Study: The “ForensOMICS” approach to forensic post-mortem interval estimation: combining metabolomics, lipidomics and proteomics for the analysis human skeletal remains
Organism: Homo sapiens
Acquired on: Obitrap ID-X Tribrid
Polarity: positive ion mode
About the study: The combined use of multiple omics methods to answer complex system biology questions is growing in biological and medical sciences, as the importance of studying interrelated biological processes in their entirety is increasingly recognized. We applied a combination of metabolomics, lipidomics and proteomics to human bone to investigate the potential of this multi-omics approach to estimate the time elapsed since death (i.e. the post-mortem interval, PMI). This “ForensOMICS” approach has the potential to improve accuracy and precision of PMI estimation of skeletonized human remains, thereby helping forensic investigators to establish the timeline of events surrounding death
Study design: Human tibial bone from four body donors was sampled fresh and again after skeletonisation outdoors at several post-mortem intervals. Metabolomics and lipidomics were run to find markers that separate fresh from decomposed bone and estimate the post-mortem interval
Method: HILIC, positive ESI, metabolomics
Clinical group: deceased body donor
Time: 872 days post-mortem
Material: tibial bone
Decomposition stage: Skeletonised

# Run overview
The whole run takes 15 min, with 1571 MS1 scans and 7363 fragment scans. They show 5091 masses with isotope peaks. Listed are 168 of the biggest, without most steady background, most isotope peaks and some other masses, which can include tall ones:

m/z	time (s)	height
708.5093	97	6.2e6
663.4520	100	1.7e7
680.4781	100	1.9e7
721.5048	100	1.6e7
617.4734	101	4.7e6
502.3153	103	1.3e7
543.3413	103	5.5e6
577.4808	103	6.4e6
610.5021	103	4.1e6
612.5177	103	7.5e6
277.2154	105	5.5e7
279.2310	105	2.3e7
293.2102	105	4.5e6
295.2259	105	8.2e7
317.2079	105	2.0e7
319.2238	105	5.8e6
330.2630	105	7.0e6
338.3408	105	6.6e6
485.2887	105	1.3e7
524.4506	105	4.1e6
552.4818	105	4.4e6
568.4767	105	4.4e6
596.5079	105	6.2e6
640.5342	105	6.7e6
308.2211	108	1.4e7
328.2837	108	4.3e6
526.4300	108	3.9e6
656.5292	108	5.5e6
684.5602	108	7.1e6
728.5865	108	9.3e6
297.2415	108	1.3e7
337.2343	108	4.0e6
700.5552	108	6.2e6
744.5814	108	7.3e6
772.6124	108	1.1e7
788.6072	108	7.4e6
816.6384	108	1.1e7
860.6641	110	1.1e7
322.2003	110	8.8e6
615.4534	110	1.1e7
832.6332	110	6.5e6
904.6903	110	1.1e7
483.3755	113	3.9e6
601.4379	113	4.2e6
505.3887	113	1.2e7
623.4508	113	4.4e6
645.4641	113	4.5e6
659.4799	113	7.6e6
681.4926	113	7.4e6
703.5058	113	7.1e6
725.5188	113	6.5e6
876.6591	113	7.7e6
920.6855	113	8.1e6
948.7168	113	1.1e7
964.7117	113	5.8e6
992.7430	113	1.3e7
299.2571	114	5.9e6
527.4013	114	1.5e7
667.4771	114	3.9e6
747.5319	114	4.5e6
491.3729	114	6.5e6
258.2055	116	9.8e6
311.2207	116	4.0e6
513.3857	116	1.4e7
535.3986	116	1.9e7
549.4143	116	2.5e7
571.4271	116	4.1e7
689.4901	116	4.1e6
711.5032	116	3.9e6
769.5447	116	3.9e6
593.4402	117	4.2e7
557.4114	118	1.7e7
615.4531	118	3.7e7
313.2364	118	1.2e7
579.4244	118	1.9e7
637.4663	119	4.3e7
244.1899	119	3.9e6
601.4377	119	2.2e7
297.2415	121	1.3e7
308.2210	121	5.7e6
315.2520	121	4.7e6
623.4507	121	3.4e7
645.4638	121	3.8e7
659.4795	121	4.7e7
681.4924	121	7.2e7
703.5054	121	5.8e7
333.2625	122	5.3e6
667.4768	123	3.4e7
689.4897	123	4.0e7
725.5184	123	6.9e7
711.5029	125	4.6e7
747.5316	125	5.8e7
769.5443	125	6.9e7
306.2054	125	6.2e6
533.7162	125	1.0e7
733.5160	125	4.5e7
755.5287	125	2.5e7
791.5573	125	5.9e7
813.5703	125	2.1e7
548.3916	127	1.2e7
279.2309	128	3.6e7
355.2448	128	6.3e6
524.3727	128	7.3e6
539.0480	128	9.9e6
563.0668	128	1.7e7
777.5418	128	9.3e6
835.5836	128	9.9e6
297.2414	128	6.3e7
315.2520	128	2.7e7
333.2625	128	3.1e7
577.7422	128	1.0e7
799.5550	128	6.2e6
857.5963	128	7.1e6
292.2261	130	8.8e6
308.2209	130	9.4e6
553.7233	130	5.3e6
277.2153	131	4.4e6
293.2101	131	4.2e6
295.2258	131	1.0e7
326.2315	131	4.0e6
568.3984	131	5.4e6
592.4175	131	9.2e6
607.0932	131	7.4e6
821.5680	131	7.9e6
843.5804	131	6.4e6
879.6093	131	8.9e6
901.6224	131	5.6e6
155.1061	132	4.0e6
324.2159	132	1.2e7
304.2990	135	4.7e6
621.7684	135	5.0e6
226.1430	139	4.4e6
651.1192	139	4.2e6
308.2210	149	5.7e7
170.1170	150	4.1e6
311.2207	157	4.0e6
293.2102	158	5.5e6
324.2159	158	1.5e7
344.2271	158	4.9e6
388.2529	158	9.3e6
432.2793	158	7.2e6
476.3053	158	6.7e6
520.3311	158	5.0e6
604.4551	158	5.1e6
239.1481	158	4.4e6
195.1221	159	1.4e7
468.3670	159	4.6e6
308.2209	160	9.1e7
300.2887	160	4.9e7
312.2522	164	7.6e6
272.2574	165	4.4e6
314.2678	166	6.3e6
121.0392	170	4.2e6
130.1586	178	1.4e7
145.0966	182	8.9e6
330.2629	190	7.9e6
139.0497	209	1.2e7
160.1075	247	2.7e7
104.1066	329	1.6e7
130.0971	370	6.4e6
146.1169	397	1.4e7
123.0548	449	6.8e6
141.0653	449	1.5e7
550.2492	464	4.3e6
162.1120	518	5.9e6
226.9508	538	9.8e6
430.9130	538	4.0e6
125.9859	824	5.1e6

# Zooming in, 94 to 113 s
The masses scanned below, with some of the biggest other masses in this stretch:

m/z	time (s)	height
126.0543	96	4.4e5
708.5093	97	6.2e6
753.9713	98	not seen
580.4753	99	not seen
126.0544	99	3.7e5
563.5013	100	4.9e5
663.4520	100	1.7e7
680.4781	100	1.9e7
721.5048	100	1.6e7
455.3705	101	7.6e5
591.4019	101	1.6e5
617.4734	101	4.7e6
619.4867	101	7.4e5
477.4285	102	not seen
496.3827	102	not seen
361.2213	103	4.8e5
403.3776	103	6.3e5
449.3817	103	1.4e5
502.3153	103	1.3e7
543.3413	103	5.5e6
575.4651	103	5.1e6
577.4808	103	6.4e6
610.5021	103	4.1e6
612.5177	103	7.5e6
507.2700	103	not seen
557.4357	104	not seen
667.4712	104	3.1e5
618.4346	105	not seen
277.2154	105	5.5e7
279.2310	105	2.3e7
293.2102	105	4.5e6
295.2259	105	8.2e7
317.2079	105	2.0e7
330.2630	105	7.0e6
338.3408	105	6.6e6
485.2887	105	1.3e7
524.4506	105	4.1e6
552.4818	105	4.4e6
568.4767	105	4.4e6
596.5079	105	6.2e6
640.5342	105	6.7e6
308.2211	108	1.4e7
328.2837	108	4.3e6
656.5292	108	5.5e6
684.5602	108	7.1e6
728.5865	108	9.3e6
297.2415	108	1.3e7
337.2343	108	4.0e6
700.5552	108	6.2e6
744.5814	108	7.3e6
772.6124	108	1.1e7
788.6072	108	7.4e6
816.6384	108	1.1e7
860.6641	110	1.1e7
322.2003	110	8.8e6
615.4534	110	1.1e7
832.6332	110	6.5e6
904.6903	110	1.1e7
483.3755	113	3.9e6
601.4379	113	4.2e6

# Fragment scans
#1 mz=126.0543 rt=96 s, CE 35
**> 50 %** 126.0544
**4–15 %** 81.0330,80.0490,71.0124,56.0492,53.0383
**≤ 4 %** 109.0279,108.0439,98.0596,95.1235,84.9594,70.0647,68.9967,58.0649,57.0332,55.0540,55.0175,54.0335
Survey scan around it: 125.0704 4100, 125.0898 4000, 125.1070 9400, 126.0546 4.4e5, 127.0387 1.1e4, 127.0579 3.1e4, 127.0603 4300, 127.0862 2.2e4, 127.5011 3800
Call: Ion formula C6H8NO2+; adduct and structure open.
Peak formulas, by exact mass: 53.0383: C4H5+ loss of C2H3NO2; 54.0335: C3H4N+ loss of C3H4O2; 55.0175: C3H3O+ loss of C3H5NO; 55.0540: C4H7+ loss of C2HNO2; 56.0492: C3H6N+ loss of C3H2O2; 57.0332: C3H5O+ loss of C3H3NO; 68.9967: C3HO2+ loss of C3H7N; 70.0647: C4H8N+ loss of C2O2; 71.0124: C3H3O2+ loss of C3H5N; 80.0490: C5H6N+ loss of CH2O2; 81.0330: C5H5O+ loss of CH3NO; 98.0596: C5H8NO+ loss of CO; 108.0439: C6H6NO+ loss of H2O; 109.0279: C6H5O2+ loss of NH3; 126.0544: precursor

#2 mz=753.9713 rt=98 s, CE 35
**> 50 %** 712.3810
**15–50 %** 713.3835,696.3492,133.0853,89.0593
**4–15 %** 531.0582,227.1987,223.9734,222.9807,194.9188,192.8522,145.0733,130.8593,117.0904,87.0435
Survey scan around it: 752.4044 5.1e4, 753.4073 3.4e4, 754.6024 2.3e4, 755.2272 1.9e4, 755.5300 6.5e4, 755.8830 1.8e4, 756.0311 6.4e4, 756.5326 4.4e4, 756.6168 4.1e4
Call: Unknown.

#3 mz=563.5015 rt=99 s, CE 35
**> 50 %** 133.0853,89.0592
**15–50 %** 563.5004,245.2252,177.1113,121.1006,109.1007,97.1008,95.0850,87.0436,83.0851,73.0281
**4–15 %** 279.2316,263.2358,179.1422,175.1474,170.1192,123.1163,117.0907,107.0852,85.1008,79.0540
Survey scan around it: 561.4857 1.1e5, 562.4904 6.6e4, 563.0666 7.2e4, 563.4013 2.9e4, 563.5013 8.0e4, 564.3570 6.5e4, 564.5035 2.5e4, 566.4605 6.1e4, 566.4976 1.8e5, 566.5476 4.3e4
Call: Ion formula probably C36H67O4+. The spectrum may be mixed.
Peak formulas, by exact mass: 73.0281: C3H5O2+; 79.0540: C6H7+; 83.0851: C6H11+; 85.1008: C6H13+; 87.0436: C4H7O2+; 95.0850: C7H11+; 97.1008: C7H13+; 107.0852: C8H11+; 109.1007: C8H13+; 117.0907: C6H13O2+; 121.1006: C9H13+; 123.1163: C9H15+; 175.1474: C13H19+; 179.1422: C12H19O+; 245.2252: C18H29+; 263.2358: C18H31O+; 563.5004: precursor

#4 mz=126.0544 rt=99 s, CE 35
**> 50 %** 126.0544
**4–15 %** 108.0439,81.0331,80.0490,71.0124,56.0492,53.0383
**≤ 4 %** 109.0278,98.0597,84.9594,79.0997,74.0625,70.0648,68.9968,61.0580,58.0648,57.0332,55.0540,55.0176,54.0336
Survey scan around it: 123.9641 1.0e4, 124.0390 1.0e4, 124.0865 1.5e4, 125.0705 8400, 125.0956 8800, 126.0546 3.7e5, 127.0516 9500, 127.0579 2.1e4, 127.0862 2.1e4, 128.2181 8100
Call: Likely formula C6H7NO2 ([M+H]+, ion C6H8NO2+).
Possible structures for C6H7NO2 [M+H]+ (probability): 2-methyl-4H-1,4-oxazepin-5-one, CC1=CNC(=O)C=CO1 0.06; Cc1occc(=O)c1N (in silico) 0.04; Cc1c(N)occc1=O (in silico) 0.03; something else 0.87
Peak formulas, by exact mass: 53.0383: C4H5+ loss of C2H3NO2; 54.0336: C3H4N+ loss of C3H4O2; 55.0176: C3H3O+ loss of C3H5NO; 55.0540: C4H7+ loss of C2HNO2; 56.0492: C3H6N+ loss of C3H2O2; 57.0332: C3H5O+ loss of C3H3NO; 68.9968: C3HO2+ loss of C3H7N; 70.0648: C4H8N+ loss of C2O2; 71.0124: C3H3O2+ loss of C3H5N; 80.0490: C5H6N+ loss of CH2O2; 81.0331: C5H5O+ loss of CH3NO; 98.0597: C5H8NO+ loss of CO; 108.0439: C6H6NO+ loss of H2O; 109.0278: C6H5O2+ loss of NH3; 126.0544: precursor

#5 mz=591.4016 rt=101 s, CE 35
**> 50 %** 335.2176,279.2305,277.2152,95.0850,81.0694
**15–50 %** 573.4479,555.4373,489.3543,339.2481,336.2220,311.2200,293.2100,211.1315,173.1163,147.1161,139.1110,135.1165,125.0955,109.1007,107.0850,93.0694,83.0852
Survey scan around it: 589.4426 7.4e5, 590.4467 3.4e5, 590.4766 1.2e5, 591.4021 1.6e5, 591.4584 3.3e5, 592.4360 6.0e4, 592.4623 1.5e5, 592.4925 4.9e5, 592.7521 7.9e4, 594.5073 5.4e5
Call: No confident match or formula. The spectrum may be mixed.

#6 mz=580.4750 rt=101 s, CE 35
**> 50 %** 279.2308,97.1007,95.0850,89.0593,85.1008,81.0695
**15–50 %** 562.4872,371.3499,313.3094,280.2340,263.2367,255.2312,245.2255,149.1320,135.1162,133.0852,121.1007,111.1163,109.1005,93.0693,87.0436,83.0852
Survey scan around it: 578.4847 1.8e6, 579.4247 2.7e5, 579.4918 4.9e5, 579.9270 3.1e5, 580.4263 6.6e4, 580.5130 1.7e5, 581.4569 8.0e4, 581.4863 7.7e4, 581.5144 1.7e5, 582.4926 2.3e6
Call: Ion formula probably C31H66NO8+. A better scan would help confirm this.
Peak formulas, by exact mass: 81.0695: C6H9+; 83.0852: C6H11+; 85.1008: C6H13+; 87.0436: C4H7O2+; 93.0693: C7H9+; 95.0850: C7H11+; 97.1007: C7H13+; 109.1005: C8H13+; 111.1163: C8H15+; 121.1007: C9H13+; 135.1162: C10H15+; 149.1320: C11H17+; 245.2255: C18H29+; 255.2312: C16H31O2+; 279.2308: C18H31O2+; 313.3094: C20H41O2+; 371.3499: C23H47O3+

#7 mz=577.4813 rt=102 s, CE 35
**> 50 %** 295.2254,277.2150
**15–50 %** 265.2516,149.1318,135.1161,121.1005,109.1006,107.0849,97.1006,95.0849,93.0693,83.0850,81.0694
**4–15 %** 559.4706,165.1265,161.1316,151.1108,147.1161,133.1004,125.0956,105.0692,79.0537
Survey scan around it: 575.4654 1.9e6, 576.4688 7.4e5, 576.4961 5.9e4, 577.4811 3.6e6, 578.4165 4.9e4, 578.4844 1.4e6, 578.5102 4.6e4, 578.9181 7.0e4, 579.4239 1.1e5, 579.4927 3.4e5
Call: Ion formula probably C36H65O5+. A better scan would help confirm this.
Peak formulas, by exact mass: 79.0537: C6H7+; 81.0694: C6H9+; 83.0850: C6H11+; 93.0693: C7H9+; 95.0849: C7H11+; 97.1006: C7H13+; 105.0692: C8H9+; 107.0849: C8H11+; 109.1006: C8H13+; 121.1005: C9H13+; 125.0956: C8H13O+; 133.1004: C10H13+; 135.1161: C10H15+; 147.1161: C11H15+; 149.1318: C11H17+; 151.1108: C10H15O+; 161.1316: C12H17+; 165.1265: C11H17O+; 265.2516: C18H33O+; 277.2150: C18H29O2+; 295.2254: C18H31O3+; 559.4706: C36H63O4+ loss of H2O

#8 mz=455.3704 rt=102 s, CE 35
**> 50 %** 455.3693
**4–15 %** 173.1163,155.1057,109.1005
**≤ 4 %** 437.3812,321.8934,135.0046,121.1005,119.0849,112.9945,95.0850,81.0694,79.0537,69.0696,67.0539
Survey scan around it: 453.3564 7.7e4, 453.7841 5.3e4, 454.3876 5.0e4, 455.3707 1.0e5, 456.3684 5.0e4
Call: Unknown.

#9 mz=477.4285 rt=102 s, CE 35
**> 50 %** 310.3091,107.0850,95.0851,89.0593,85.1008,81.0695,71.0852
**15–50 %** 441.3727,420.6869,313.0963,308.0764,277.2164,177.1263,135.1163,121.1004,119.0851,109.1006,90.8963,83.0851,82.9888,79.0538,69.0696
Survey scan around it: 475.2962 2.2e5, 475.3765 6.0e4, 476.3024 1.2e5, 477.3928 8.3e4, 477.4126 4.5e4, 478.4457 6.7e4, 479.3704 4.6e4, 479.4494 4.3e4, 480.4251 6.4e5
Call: Ion formula probably C31H57O3+.
Peak formulas, by exact mass: 69.0696: C5H9+; 71.0852: C5H11+; 79.0538: C6H7+; 81.0695: C6H9+; 83.0851: C6H11+; 85.1008: C6H13+; 95.0851: C7H11+; 107.0850: C8H11+; 109.1006: C8H13+; 119.0851: C9H11+; 121.1004: C9H13+; 135.1163: C10H15+; 177.1263: C12H17O+

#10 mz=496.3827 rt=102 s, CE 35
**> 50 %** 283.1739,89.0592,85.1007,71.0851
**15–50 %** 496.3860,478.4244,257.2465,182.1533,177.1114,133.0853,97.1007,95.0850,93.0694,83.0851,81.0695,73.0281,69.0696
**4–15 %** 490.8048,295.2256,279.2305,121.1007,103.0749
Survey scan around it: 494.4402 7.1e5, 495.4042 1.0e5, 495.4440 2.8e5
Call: Ion formula probably C25H54NO8+.
Peak formulas, by exact mass: 69.0696: C5H9+; 71.0851: C5H11+; 73.0281: C3H5O2+; 81.0695: C6H9+; 83.0851: C6H11+; 85.1007: C6H13+; 89.0592: C4H9O2+; 93.0694: C7H9+; 95.0850: C7H11+; 97.1007: C7H13+; 103.0749: C5H11O2+; 121.1007: C9H13+; 133.0853: C6H13O3+; 177.1114: C8H17O4+; 182.1533: C11H20NO+; 257.2465: C16H33O2+; 283.1739: C12H27O7+; 496.3860: precursor

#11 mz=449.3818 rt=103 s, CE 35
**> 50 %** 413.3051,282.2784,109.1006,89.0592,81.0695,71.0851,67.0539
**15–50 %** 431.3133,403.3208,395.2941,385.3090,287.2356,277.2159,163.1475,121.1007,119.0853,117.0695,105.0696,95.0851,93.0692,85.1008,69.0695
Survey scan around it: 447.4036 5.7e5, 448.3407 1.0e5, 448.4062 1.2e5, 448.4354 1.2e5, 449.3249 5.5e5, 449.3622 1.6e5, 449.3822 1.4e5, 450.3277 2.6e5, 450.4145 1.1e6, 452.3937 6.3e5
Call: Ion formula probably C25H53O6+. This spectrum alone may not be enough to confirm it. The spectrum may be mixed.
Peak formulas, by exact mass: 67.0539: C5H7+; 69.0695: C5H9+; 71.0851: C5H11+; 81.0695: C6H9+; 85.1008: C6H13+; 93.0692: C7H9+; 95.0851: C7H11+; 105.0696: C8H9+; 109.1006: C8H13+; 117.0695: C9H9+; 119.0853: C9H11+; 121.1007: C9H13+; 163.1475: C12H19+

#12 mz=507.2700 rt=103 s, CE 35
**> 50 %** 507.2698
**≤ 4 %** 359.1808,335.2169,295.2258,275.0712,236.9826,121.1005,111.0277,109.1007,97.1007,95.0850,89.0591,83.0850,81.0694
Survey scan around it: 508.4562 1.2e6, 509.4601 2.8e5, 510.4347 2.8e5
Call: [M+Na]+ of C29H40O6, probably CCCc1ccc(C2OC(C(O)CO)C3OC(c4ccc(CCC)cc4)OC(CCC)C3O2)cc1. Likely class: Benzene and substituted derivatives. Another ion of the same compound would help confirm this.
Peak formulas, by exact mass: 81.0694: C6H9+; 83.0850: C6H11+; 95.0850: C7H11+; 97.1007: C7H13+; 109.1007: C8H13+; 111.0277: C2H7O5+; 121.1005: C9H13+ (piece *c1ccc(CCC)cc1); 295.2258: C18H31O3+; 335.2169: C18H32NaO4+; 359.1808: C19H28NaO5+; 507.2698: precursor

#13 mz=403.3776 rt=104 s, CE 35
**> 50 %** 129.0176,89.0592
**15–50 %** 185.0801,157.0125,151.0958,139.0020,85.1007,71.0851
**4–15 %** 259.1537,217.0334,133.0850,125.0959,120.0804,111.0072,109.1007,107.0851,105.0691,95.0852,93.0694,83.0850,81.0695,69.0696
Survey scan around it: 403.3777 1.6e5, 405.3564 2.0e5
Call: Not annotated.

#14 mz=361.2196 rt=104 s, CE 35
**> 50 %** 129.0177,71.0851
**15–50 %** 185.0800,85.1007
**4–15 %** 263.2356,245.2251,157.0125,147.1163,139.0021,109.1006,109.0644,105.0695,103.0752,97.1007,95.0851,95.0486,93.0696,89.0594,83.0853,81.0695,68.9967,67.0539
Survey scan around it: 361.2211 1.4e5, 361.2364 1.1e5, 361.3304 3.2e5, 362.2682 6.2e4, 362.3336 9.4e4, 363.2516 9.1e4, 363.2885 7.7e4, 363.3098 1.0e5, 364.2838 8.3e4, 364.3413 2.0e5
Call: Tentatively Tributyl citrate, CCCCOC(=O)CC(O)(CC(=O)OCCCC)C(=O)OCCCC (C18H32O7, [M+H]+). Likely class: Carboxylic acids and derivatives. The spectrum may be mixed.
Possible structures for C18H32O7 [M+H]+ (probability): Tributyl citrate, CCCCOC(=O)CC(O)(CC(=O)OCCCC)C(=O)OCCCC 0.54; CCCCCCCCOC(=O)CC(O)(CC(=O)OCCCC)C(=O)O 0.17; 2-(2-dodecoxy-2-oxoethyl)-2-hydroxybutanedioic acid, CCCCCCCCCCCCOC(=O)CC(O)(CC(=O)O)C(=O)O 0.07; tris(2-methylpropyl) 2-hydroxypropane-1,2,3-tricarboxylate, CC(C)COC(=O)CC(O)(CC(=O)OCC(C)C)C(=O)OCC(C)C 0.06; something else 0.16
Peak formulas, by exact mass: 67.0539: C5H7+; 68.9967: C3HO2+; 71.0851: C5H11+; 81.0695: C6H9+; 83.0853: C6H11+; 85.1007: C6H13+; 89.0594: C4H9O2+; 93.0696: C7H9+; 95.0486: C6H7O+; 95.0851: C7H11+; 97.1007: C7H13+; 103.0752: C5H11O2+; 105.0695: C8H9+; 109.0644: C7H9O+; 109.1006: C8H13+; 129.0177: C5H5O4+; 147.1163: C11H15+; 157.0125: C6H5O5+; 185.0800: C9H13O4+

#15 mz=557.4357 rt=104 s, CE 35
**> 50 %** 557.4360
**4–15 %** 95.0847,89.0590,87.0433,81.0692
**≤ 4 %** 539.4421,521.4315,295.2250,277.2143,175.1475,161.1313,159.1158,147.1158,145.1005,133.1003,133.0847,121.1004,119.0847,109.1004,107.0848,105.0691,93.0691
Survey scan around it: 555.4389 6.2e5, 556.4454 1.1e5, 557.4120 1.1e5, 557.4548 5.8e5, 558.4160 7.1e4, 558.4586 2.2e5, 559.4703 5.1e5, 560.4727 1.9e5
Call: Unassigned.

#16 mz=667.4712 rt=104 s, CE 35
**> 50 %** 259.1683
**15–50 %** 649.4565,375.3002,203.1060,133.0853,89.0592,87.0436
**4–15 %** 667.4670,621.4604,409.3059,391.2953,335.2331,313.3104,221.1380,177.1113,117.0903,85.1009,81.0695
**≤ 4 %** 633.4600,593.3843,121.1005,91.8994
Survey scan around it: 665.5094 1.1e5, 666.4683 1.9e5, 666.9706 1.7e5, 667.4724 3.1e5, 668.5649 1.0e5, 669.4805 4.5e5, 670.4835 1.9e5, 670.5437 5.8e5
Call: Unknown.

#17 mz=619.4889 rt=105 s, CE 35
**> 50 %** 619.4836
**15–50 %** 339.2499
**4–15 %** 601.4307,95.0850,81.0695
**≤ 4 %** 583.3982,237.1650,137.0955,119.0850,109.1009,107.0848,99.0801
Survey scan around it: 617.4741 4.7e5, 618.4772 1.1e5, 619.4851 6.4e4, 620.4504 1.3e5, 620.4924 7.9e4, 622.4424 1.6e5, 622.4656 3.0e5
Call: No confident match or formula.

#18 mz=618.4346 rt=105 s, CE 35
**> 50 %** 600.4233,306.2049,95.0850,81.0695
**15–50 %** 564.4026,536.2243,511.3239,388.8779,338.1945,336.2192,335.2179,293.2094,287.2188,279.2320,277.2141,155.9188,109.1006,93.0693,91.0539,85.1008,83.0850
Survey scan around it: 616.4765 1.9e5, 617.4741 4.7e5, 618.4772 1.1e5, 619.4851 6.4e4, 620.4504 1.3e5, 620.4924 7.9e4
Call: Ion formula probably C36H60NO7+.
Peak formulas, by exact mass: 81.0695: C6H9+; 83.0850: C6H11+; 85.1008: C6H13+; 91.0539: C7H7+; 93.0693: C7H9+; 95.0850: C7H11+; 109.1006: C8H13+; 277.2141: C18H29O2+; 293.2094: C18H29O3+; 306.2049: C18H28NO3+; 338.1945: C18H28NO5+; 564.4026: C36H54NO4+ loss of 3 H2O; 600.4233: C36H58NO6+ loss of H2O

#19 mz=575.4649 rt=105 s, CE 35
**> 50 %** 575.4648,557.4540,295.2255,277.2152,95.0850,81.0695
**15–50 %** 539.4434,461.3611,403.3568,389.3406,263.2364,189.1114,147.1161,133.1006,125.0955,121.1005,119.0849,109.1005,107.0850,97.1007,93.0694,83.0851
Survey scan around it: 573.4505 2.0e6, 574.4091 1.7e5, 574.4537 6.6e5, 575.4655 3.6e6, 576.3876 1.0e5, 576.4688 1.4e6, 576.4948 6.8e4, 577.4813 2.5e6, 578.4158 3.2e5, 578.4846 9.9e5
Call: Ion formula probably C36H63O5+.
Peak formulas, by exact mass: 81.0695: C6H9+; 83.0851: C6H11+; 93.0694: C7H9+; 95.0850: C7H11+; 97.1007: C7H13+; 107.0850: C8H11+; 109.1005: C8H13+; 119.0849: C9H11+; 121.1005: C9H13+; 125.0955: C8H13O+; 133.1006: C10H13+; 147.1161: C11H15+; 189.1114: C9H17O4+; 263.2364: C18H31O+; 277.2152: C18H29O2+; 295.2255: C18H31O3+; 389.3406: C26H45O2+; 461.3611: C29H49O4+; 539.4434: C36H59O3+ loss of 2 H2O; 557.4540: C36H61O4+ loss of H2O; 575.4648: precursor

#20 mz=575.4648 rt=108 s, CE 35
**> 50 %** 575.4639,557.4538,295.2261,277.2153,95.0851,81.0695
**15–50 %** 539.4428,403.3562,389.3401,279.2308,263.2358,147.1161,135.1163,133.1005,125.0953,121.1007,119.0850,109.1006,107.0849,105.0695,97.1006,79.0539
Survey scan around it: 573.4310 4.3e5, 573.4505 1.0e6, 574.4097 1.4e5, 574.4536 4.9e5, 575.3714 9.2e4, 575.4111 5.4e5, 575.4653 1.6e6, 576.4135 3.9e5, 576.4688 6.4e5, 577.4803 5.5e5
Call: Ion formula probably C36H63O5+.
Peak formulas, by exact mass: 79.0539: C6H7+; 81.0695: C6H9+; 95.0851: C7H11+; 97.1006: C7H13+; 105.0695: C8H9+; 107.0849: C8H11+; 109.1006: C8H13+; 119.0850: C9H11+; 121.1007: C9H13+; 125.0953: C8H13O+; 133.1005: C10H13+; 135.1163: C10H15+; 147.1161: C11H15+; 263.2358: C18H31O+; 277.2153: C18H29O2+; 279.2308: C18H31O2+; 295.2261: C18H31O3+; 389.3401: C26H45O2+; 403.3562: C27H47O2+; 539.4428: C36H59O3+ loss of 2 H2O; 557.4538: C36H61O4+ loss of H2O; 575.4639: precursor

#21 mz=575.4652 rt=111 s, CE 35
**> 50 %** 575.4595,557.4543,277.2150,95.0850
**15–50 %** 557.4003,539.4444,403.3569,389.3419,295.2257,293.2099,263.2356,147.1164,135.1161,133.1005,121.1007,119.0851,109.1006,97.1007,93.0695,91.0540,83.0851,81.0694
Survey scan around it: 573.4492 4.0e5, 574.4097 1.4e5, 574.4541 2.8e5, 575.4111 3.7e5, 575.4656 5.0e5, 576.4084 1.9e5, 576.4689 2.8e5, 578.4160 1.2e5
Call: Ion formula probably C36H63O5+.
Peak formulas, by exact mass: 81.0694: C6H9+; 83.0851: C6H11+; 91.0540: C7H7+; 93.0695: C7H9+; 95.0850: C7H11+; 97.1007: C7H13+; 109.1006: C8H13+; 119.0851: C9H11+; 121.1007: C9H13+; 133.1005: C10H13+; 135.1161: C10H15+; 147.1164: C11H15+; 263.2356: C18H31O+; 277.2150: C18H29O2+; 293.2099: C18H29O3+; 295.2257: C18H31O3+; 539.4444: C36H59O3+ loss of 2 H2O; 557.4543: C36H61O4+ loss of H2O; 575.4595: precursor

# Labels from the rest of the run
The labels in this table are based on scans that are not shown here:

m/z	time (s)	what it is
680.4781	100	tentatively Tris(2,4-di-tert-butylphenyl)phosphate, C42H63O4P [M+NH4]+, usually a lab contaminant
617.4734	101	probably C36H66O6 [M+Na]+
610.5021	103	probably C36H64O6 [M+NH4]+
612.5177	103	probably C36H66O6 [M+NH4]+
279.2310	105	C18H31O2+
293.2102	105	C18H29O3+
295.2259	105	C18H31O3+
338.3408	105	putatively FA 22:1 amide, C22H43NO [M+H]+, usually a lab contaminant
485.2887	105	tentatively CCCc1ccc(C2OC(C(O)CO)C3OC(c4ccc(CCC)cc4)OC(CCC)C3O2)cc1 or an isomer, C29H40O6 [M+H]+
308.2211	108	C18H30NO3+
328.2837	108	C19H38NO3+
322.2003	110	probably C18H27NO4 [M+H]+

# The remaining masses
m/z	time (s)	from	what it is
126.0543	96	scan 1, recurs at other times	C6H8NO2+ (perhaps background, or a peak's tail)
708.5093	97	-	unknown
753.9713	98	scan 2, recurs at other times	unknown (perhaps background, or a peak's tail)
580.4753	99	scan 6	tentatively C31H66NO8+ (not in the survey scan, so doubtful)
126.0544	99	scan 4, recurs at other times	probably C6H7NO2 [M+H]+ (perhaps background, or a peak's tail)
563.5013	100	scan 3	tentatively C36H67O4+ (the spectrum may be mixed)
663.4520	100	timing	probably [M+H]+ of the molecule that gives 680.4781 (tentatively Tris(2,4-di-tert-butylphenyl)phosphate), usually a lab contaminant
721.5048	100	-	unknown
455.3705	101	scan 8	unknown
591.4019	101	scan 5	unknown
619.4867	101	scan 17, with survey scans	probably an isotope peak of 617.4734
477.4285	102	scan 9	tentatively C31H57O3+ (not in the survey scan, so doubtful)
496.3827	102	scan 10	tentatively C25H54NO8+ (not in the survey scan, so doubtful)
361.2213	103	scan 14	tentatively Tributyl citrate, C18H32O7 [M+H]+ (the spectrum may be mixed), usually a lab contaminant
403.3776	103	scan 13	unknown
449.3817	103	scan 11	tentatively C25H53O6+ (the spectrum may be mixed)
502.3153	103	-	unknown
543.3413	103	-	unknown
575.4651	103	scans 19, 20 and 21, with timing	probably [M+H-H2O]+ of the molecule that gives 610.5021 (C36H64O6)
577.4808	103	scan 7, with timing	probably [M+H-H2O]+ of the molecule that gives 612.5177 (C36H66O6)
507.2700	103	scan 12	likely CCCc1ccc(C2OC(C(O)CO)C3OC(c4ccc(CCC)cc4)OC(CCC)C3O2)cc1, C29H40O6 [M+Na]+ (not in the survey scan, so doubtful)
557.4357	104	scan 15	unknown
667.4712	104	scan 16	unknown
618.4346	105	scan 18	tentatively C36H60NO7+ (not in the survey scan, so doubtful)
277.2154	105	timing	probably [M+H-H2O]+ of the molecule that gives 295.2259 (C18H30O3)
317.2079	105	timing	probably [M+Na]+ of the molecule that gives 295.2259 (C18H30O3)
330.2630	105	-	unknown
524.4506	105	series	probably an ethoxylated polymer, in a series 44.026 Da apart in neutral mass
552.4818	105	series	probably an ethoxylated polymer, in a series 44.026 Da apart in neutral mass
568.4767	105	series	probably an ethoxylated polymer, in a series 44.026 Da apart in neutral mass
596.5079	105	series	probably an ethoxylated polymer, in a series 44.026 Da apart in neutral mass
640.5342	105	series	probably an ethoxylated polymer, in a series 44.026 Da apart in neutral mass
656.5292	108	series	probably an ethoxylated polymer, in a series 44.026 Da apart in neutral mass
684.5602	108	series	probably an ethoxylated polymer, in a series 44.026 Da apart in neutral mass
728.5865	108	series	probably an ethoxylated polymer, in a series 44.026 Da apart in neutral mass
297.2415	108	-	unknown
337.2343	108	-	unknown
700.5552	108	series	probably an ethoxylated polymer, in a series 44.026 Da apart in neutral mass
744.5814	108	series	probably an ethoxylated polymer, in a series 44.026 Da apart in neutral mass
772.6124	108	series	probably an ethoxylated polymer, in a series 44.026 Da apart in neutral mass
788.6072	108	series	probably an ethoxylated polymer, in a series 44.026 Da apart in neutral mass
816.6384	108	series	probably an ethoxylated polymer, in a series 44.026 Da apart in neutral mass
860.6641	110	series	probably an ethoxylated polymer, in a series 44.026 Da apart in neutral mass
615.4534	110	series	probably an ethoxylated polymer, in a series 44.026 Da apart in neutral mass
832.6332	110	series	probably an ethoxylated polymer, in a series 44.026 Da apart in neutral mass
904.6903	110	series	probably an ethoxylated polymer, in a series 44.026 Da apart in neutral mass
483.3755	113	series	probably an ethoxylated polymer, in a series 44.026 Da apart in neutral mass
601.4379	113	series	probably an ethoxylated polymer, in a series 44.026 Da apart in neutral mass

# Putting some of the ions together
- At 100 s, 2 masses probably come from one molecule, tentatively Tris(2,4-di-tert-butylphenyl)phosphate (C42H63O4P), usually a lab contaminant: 680.4781 [M+NH4]+ and 663.4520 [M+H]+.
- At 103 s, 2 masses probably come from one molecule, C36H66O6: 612.5177 [M+NH4]+ and 577.4808 [M+H-H2O]+.
- At 103 s, 2 masses probably come from one molecule, C36H64O6: 610.5021 [M+NH4]+ and 575.4651 [M+H-H2O]+.
- At 105 s, 3 masses probably come from one molecule, C18H30O3: 295.2259 [M+H]+, 317.2079 [M+Na]+ and 277.2154 [M+H-H2O]+.